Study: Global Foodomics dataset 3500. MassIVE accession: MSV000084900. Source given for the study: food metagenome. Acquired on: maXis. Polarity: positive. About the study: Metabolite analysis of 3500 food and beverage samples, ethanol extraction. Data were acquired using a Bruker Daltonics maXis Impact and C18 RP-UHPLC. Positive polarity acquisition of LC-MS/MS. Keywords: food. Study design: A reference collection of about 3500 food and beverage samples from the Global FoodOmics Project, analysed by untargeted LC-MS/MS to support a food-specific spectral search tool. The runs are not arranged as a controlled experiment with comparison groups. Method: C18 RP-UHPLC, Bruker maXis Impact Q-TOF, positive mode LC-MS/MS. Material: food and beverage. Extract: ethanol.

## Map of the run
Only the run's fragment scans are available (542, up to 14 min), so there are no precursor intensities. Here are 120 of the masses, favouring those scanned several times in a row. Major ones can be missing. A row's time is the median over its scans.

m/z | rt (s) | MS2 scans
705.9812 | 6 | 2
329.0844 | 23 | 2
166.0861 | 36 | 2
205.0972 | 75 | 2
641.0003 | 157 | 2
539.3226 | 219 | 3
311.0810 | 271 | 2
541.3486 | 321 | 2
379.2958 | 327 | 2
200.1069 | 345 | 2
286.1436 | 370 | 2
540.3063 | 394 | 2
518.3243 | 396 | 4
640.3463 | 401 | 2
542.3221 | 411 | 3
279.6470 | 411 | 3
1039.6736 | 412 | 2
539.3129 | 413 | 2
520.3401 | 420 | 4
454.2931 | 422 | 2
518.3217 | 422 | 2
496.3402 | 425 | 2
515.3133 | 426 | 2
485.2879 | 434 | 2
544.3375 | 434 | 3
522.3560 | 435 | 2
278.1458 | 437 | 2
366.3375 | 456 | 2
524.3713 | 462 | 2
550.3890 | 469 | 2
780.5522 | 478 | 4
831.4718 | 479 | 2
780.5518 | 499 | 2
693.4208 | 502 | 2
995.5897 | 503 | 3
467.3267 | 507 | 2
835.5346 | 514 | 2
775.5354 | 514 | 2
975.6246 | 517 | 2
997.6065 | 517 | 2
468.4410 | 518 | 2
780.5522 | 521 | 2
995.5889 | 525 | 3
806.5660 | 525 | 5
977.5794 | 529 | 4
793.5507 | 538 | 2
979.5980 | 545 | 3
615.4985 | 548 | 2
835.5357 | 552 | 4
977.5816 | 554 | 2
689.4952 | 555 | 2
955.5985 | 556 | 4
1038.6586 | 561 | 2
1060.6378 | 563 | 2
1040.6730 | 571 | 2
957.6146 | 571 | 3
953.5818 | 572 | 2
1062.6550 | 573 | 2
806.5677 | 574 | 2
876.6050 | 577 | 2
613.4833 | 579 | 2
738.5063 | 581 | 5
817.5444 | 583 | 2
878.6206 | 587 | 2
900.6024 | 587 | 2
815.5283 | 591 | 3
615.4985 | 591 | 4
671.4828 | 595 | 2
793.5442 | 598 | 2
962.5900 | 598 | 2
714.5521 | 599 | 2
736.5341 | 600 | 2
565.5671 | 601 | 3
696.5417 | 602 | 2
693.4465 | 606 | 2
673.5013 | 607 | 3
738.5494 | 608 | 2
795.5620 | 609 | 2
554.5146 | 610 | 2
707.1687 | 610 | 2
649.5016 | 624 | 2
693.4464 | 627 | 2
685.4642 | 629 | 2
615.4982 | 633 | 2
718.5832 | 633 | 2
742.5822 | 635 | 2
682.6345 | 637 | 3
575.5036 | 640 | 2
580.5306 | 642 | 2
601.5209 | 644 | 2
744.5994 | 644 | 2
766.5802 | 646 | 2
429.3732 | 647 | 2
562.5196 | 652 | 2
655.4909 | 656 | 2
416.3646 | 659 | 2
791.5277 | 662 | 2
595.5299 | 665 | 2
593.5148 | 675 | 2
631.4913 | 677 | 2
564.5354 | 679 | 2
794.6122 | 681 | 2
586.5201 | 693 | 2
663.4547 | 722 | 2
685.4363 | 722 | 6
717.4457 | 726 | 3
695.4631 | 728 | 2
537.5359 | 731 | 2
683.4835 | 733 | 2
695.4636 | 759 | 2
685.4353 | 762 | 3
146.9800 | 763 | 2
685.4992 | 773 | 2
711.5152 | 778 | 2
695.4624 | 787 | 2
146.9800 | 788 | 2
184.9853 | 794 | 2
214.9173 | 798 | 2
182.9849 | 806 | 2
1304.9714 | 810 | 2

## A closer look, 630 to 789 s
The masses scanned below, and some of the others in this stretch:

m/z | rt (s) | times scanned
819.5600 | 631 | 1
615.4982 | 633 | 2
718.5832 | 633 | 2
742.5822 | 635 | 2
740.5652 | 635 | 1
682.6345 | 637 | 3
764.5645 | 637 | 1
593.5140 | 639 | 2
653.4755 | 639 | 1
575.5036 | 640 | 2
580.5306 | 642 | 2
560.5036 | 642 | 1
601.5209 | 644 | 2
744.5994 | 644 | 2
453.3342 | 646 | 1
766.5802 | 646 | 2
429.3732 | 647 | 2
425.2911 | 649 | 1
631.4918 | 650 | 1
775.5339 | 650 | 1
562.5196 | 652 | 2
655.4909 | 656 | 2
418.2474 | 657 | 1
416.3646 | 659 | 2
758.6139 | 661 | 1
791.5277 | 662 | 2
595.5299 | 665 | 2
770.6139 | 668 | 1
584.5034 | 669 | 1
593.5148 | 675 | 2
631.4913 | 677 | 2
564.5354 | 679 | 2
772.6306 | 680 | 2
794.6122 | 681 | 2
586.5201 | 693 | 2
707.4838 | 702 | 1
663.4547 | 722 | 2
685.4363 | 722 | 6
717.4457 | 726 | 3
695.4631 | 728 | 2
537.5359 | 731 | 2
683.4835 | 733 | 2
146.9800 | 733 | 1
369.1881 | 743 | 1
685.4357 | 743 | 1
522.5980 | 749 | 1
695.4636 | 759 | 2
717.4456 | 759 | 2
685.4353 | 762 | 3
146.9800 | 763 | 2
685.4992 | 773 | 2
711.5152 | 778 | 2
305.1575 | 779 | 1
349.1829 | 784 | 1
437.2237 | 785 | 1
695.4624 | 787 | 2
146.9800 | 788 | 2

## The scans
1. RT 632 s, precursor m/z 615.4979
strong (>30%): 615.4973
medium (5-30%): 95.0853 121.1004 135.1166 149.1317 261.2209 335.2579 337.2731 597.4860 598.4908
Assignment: Ion formula C39H67O5+; adduct and structure open. Estimated probability 1.00.
Annotated peaks: 95.0853: C7H11+; 121.1004: C9H13+; 135.1166: C10H15+; 149.1317: C11H17+; 261.2209: C18H29O+; 335.2579: C21H35O3+; 337.2731: C21H37O3+; 597.4860: C39H65O4+; 615.4973: precursor

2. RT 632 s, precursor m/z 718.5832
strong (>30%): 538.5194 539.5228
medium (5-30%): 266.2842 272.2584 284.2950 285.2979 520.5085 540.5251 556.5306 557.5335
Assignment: Likely the lipid HexCer 34:0;O3 (C40H79NO9, [M+H]+). Estimated probability 0.77.
Annotated peaks: 266.2842: C18H36N+; 272.2584: C16H34NO2+; 284.2950: C18H38NO+; 520.5085: C34H66NO2+; 538.5194: C34H68NO3+; 556.5306: C34H70NO4+

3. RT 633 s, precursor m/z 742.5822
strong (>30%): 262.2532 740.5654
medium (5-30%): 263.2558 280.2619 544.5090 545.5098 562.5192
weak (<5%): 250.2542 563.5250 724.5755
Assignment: Ion formula C42H80NO9+; adduct and structure open.

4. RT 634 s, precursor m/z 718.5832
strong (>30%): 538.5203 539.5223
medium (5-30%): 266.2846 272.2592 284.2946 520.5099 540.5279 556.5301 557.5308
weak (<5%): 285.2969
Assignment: Likely the lipid HexCer 34:0;O3 (C40H79NO9, [M+H]+). Estimated probability 0.77.
Annotated peaks: 266.2846: C18H36N+; 272.2592: C16H34NO2+; 284.2946: C18H38NO+; 520.5099: C34H66NO2+; 538.5203: C34H68NO3+; 556.5301: C34H70NO4+

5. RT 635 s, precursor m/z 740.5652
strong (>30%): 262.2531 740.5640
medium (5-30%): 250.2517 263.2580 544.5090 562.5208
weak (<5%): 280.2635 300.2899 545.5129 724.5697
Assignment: Comes out with scan 2, and the two masses fit one molecule, C40H79NO9, as [M+H]+ there and [M+Na]+ here. A weak lead: HexCer 34:0;O3, C40H79NO9, [M+Na]+. This ion alone may not settle the call. Estimated probability 0.67.
Annotated peaks: 250.2517: C17H32N+; 262.2531: C18H32N+; 280.2635: C18H34NO+; 300.2899: C18H38NO2+; 562.5208: C36H68NO3+; 740.5640: precursor

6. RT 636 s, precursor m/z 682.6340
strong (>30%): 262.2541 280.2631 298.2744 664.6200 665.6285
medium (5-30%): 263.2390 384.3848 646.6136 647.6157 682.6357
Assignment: Tentative composition C42H84NO5+. This spectrum alone may not be enough to confirm it. Estimated probability 0.67.
Annotated peaks: 280.2631: C18H34NO+; 298.2744: C18H36NO2+; 384.3848: C24H50NO2+; 646.6136: C42H80NO3+; 664.6200: C42H82NO4+; 682.6357: precursor

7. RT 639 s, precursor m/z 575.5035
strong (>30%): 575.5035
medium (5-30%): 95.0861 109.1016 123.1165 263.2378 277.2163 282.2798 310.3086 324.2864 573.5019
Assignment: C37H67O4+; most likely C37H68O5 as [M+H-H2O]+. No structure assigned.

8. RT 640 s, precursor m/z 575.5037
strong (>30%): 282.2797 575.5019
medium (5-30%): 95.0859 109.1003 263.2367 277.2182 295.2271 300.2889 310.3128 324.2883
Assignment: Tentative composition C37H67O4+.

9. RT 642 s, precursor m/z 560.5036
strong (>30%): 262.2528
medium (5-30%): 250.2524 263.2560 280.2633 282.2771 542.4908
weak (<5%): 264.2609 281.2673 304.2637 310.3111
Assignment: C36H66NO3+; most likely C36H65NO3 as [M+H]+. No structure assigned. Estimated probability 0.97.
Annotated peaks: 250.2524: C17H32N+; 262.2528: C18H32N+; 280.2633: C18H34NO+; 542.4908: C36H64NO2+

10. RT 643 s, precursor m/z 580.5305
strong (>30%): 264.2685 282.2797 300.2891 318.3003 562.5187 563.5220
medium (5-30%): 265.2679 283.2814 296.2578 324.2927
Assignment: C36H70NO4+; most likely C36H69NO4 as [M+H]+. No structure assigned. Estimated probability 0.96.
Annotated peaks: 264.2685: C18H34N+; 282.2797: C18H36NO+; 296.2578: C18H34NO2+; 300.2891: C18H38NO2+; 318.3003: C18H40NO3+; 562.5187: C36H68NO3+

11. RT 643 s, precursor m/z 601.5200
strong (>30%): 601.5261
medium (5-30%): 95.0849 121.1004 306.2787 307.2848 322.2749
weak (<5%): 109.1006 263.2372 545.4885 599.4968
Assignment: By mass alone: 121.1004 C9H13+, 109.1006 C8H13+, 95.0849 C7H11+. No formula scored well. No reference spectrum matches.

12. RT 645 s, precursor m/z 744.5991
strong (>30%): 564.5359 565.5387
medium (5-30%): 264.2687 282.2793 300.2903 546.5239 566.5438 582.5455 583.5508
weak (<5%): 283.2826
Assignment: Lipid HexCer 36:1;O3 (C42H81NO9, [M+H]+); chains and positions are not fixed. Estimated probability 0.98.
Annotated peaks: 264.2687: C18H34N+; 282.2793: C18H36NO+; 300.2903: C18H38NO2+; 546.5239: C36H68NO2+; 564.5359: C36H70NO3+; 582.5455: C36H72NO4+

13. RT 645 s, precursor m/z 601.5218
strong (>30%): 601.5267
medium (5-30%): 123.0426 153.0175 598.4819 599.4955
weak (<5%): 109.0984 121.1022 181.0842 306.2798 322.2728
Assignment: No formula scored well. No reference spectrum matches.

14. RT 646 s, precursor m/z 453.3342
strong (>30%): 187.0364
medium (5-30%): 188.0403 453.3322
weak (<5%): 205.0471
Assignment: Tentative composition C28H46NaO3+. Estimated probability 0.58.
Chance of each structure for C28H46O3 [M+Na]+: Cc1c(O)cc2c(c1C=O)OC(C)(CCCC(C)CCCC(C)CCCC(C)C)CC2 11%; Cc1cc(O)c(C=O)c2c1OC(C)(CCCC(C)CCCC(C)CCCC(C)C)CC2 10%; CC(=O)c1c(O)ccc2c1OC(C)(CCCC(C)CCCC(C)CCCC(C)C)CC2 6%; CC(=O)c1cc2c(cc1O)OC(C)(CCCC(C)CCCC(C)CCCC(C)C)CC2 4%; none of these 69%
Annotated peaks: 187.0364: C9H8NaO3+; 453.3322: precursor

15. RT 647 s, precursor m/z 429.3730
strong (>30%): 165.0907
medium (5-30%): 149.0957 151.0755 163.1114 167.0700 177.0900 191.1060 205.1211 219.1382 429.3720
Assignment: Tentative composition C29H49O2+. Estimated probability 0.58.
Annotated peaks: 149.0957: C10H13O+; 151.0755: C9H11O2+; 163.1114: C11H15O+; 165.0907: C10H13O2+; 177.0900: C11H13O2+; 191.1060: C12H15O2+; 205.1211: C13H17O2+; 219.1382: C14H19O2+; 429.3720: precursor

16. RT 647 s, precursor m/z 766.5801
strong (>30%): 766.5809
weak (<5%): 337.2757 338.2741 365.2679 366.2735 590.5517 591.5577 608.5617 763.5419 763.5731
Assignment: Appears at about the same time as scan 12, and the two masses fit one molecule, C42H81NO9, as [M+H]+ there and [M+Na]+ here. Lipid HexCer 36:1;O3 (C42H81NO9, [M+Na]+); chains and positions are not fixed. This ion alone may not settle the call. Estimated probability 0.91.
Annotated peaks: 337.2757: C24H35N+•; 365.2679: C22H37O4+; 590.5517: C38H72NO3+; 608.5617: C38H74NO4+; 766.5809: precursor

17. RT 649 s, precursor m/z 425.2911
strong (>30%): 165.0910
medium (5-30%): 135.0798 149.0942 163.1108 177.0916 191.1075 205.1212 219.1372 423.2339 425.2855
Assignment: Tentative formulas, best first: C25H37N4O2+ 0.13. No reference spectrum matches.

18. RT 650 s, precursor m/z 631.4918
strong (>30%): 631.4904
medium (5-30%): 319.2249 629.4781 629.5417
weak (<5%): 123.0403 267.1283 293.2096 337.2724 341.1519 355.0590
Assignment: Ion formula C37H68NaO6+; adduct and structure open. This scan alone may not settle the call.

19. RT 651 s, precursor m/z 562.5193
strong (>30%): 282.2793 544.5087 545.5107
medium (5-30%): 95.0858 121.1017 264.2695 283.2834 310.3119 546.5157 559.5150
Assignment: A weak lead: Cer 36:3;O2, C36H67NO3, [M+H]+. This scan alone may not settle the call. Estimated probability 0.53.
Annotated peaks: 95.0858: C7H11+; 121.1017: C9H13+; 282.2793: C18H36NO+; 544.5087: C36H66NO2+

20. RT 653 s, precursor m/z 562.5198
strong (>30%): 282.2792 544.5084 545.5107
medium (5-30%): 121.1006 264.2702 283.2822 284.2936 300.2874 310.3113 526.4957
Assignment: A weak lead: Cer 36:3;O2, C36H67NO3, [M+H]+. Estimated probability 0.55.
Annotated peaks: 121.1006: C9H13+; 282.2792: C18H36NO+; 284.2936: C18H38NO+; 310.3113: C20H40NO+; 526.4957: C36H64NO+; 544.5084: C36H66NO2+

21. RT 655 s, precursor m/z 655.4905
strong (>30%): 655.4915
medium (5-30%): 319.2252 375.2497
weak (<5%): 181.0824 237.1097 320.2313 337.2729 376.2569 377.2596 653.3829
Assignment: C39H68NaO6+; most likely C39H68O6 as [M+Na]+. No structure assigned. Estimated probability 0.73.
Annotated peaks: 181.0824: C8H14NaO3+; 237.1097: C11H18NaO4+; 337.2729: C21H37O3+; 375.2497: C21H36NaO4+; 655.4915: precursor

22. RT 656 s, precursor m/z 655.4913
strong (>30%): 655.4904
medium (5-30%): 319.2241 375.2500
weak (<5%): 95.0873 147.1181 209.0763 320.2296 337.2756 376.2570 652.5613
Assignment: C39H68NaO6+; most likely C39H68O6 as [M+Na]+. No structure assigned. This scan alone may not settle the call. Estimated probability 0.70.
Annotated peaks: 319.2241: C18H32NaO3+; 375.2500: C21H36NaO4+; 655.4904: precursor

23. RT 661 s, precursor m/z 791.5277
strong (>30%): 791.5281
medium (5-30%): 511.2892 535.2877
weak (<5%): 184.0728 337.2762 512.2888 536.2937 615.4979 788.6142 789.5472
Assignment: Tentative composition C42H77N2NaO8P+. This ion alone may not settle the call. Estimated probability 0.56.
Annotated peaks: 511.2892: C24H45N2NaO6P+; 535.2877: C26H45N2NaO6P+; 791.5281: precursor

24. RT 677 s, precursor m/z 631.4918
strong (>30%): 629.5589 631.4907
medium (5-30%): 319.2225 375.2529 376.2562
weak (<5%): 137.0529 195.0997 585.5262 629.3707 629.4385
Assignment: Tentative composition C37H68NaO6+. This scan alone may not settle the call.

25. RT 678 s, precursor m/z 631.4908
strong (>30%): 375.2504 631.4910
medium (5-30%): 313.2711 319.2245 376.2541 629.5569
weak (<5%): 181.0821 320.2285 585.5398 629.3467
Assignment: Tentative composition C37H68NaO6+. Estimated probability 0.80.
Annotated peaks: 319.2245: C18H32NaO3+; 375.2504: C21H36NaO4+; 631.4910: precursor

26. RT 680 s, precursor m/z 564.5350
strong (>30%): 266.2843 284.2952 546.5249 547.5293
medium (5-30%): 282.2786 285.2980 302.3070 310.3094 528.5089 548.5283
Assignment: C36H70NO3+; most likely C36H69NO3 as [M+H]+. No structure assigned. Estimated probability 0.98. Likely class: Sphingolipids.
Annotated peaks: 266.2843: C18H36N+; 282.2786: C18H36NO+; 284.2952: C18H38NO+; 310.3094: C20H40NO+; 546.5249: C36H68NO2+

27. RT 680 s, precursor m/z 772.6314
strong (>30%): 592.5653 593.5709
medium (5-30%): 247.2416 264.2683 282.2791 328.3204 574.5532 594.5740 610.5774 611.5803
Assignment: C44H86NO9+; most likely C44H85NO9 as [M+H]+. No structure assigned. Estimated probability 0.99. Likely class: Sphingolipids.
Annotated peaks: 247.2416: C18H31+; 264.2683: C18H34N+; 282.2791: C18H36NO+; 328.3204: C20H42NO2+; 574.5532: C38H72NO2+; 592.5653: C38H74NO3+; 610.5774: C38H76NO4+

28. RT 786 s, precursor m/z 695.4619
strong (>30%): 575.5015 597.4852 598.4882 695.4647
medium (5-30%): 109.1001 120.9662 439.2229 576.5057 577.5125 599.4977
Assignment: C37H69NaO8P+; most likely C37H69O8P as [M+Na]+. No structure assigned. Estimated probability 0.96. Likely class: Glycerophospholipids.
Annotated peaks: 109.1001: C8H13+; 439.2229: C21H37NaO6P+; 575.5015: C35H68NaO4+; 597.4852: C37H66NaO4+; 599.4977: C37H68NaO4+; 695.4647: precursor

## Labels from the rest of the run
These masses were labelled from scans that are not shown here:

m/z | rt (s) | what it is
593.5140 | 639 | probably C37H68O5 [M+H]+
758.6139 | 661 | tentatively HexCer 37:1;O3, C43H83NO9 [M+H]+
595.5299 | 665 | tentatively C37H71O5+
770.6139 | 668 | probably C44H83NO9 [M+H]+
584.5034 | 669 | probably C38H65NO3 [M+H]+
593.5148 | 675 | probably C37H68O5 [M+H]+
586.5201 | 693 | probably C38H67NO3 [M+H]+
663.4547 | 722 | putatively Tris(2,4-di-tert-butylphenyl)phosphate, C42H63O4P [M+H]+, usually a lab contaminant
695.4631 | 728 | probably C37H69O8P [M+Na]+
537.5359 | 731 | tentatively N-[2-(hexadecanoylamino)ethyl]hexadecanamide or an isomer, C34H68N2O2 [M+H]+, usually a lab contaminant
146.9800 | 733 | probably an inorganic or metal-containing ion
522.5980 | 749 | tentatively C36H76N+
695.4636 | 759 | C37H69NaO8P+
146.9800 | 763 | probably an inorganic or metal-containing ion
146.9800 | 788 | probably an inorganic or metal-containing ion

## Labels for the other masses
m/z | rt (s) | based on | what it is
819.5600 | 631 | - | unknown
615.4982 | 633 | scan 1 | C39H67O5+
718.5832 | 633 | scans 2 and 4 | likely HexCer 34:0;O3, C40H79NO9 [M+H]+
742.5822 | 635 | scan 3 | probably C42H80NO9+
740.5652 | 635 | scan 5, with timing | probably [M+Na]+ of the molecule that gives 718.5832 (likely HexCer 34:0;O3)
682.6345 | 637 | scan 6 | tentatively C42H84NO5+
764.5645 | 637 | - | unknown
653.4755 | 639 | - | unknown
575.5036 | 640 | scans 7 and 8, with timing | probably [M+H-H2O]+ of the molecule that gives 593.5140 (C37H68O5)
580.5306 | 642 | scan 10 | probably C36H69NO4 [M+H]+
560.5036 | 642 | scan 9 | probably C36H65NO3 [M+H]+
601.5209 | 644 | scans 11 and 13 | unknown
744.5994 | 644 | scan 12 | HexCer 36:1;O3, C42H81NO9 [M+H]+
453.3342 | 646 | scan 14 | tentatively C28H46NaO3+
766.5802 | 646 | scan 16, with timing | probably [M+Na]+ of the molecule that gives 744.5994 (HexCer 36:1;O3)
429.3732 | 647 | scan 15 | tentatively C29H49O2+
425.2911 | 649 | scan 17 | unknown
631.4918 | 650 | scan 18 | probably C37H68NaO6+
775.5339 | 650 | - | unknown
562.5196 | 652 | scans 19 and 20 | tentatively Cer 36:3;O2, C36H67NO3 [M+H]+
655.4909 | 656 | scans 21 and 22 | probably C39H68O6 [M+Na]+
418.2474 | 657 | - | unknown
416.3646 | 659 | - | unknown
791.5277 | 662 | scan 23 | tentatively C42H77N2NaO8P+
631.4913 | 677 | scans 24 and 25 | tentatively C37H68NaO6+
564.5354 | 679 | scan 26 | probably C36H69NO3 [M+H]+
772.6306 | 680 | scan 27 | probably C44H85NO9 [M+H]+
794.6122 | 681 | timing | probably [M+Na]+ of the molecule that gives 772.6306 (C44H85NO9)
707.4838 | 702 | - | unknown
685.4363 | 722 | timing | probably [M+Na]+ of the molecule that gives 663.4547 (putatively Tris(2,4-di-tert-butylphenyl)phosphate), usually a lab contaminant
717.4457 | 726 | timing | probably [M+2Na-H]+ of the molecule that gives 695.4631 (C37H69O8P)
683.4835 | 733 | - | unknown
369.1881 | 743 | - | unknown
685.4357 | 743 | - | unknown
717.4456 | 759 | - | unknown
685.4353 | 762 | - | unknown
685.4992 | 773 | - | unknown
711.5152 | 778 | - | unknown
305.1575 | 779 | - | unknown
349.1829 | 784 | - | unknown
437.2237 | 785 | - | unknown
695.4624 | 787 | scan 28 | probably C37H69O8P [M+Na]+

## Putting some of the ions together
- At 633 s, 2 masses probably come from one molecule, likely HexCer 34:0;O3 (C40H79NO9): 718.5832 [M+H]+ and 740.5652 [M+Na]+.
- At 639 s, 2 masses probably come from one molecule, C37H68O5: 593.5140 [M+H]+ and 575.5036 [M+H-H2O]+.
- At 644 s, 2 masses probably come from one molecule, HexCer 36:1;O3 (C42H81NO9): 744.5994 [M+H]+ and 766.5802 [M+Na]+.
- At 680 s, 2 masses probably come from one molecule, C44H85NO9: 772.6306 [M+H]+ and 794.6122 [M+Na]+.
- At 722 s, 2 masses probably come from one molecule, putatively Tris(2,4-di-tert-butylphenyl)phosphate (C42H63O4P), usually a lab contaminant: 663.4547 [M+H]+ and 685.4363 [M+Na]+.
- At 728 s, 2 masses probably come from one molecule, C37H69O8P: 695.4631 [M+Na]+ and 717.4457 [M+2Na-H]+.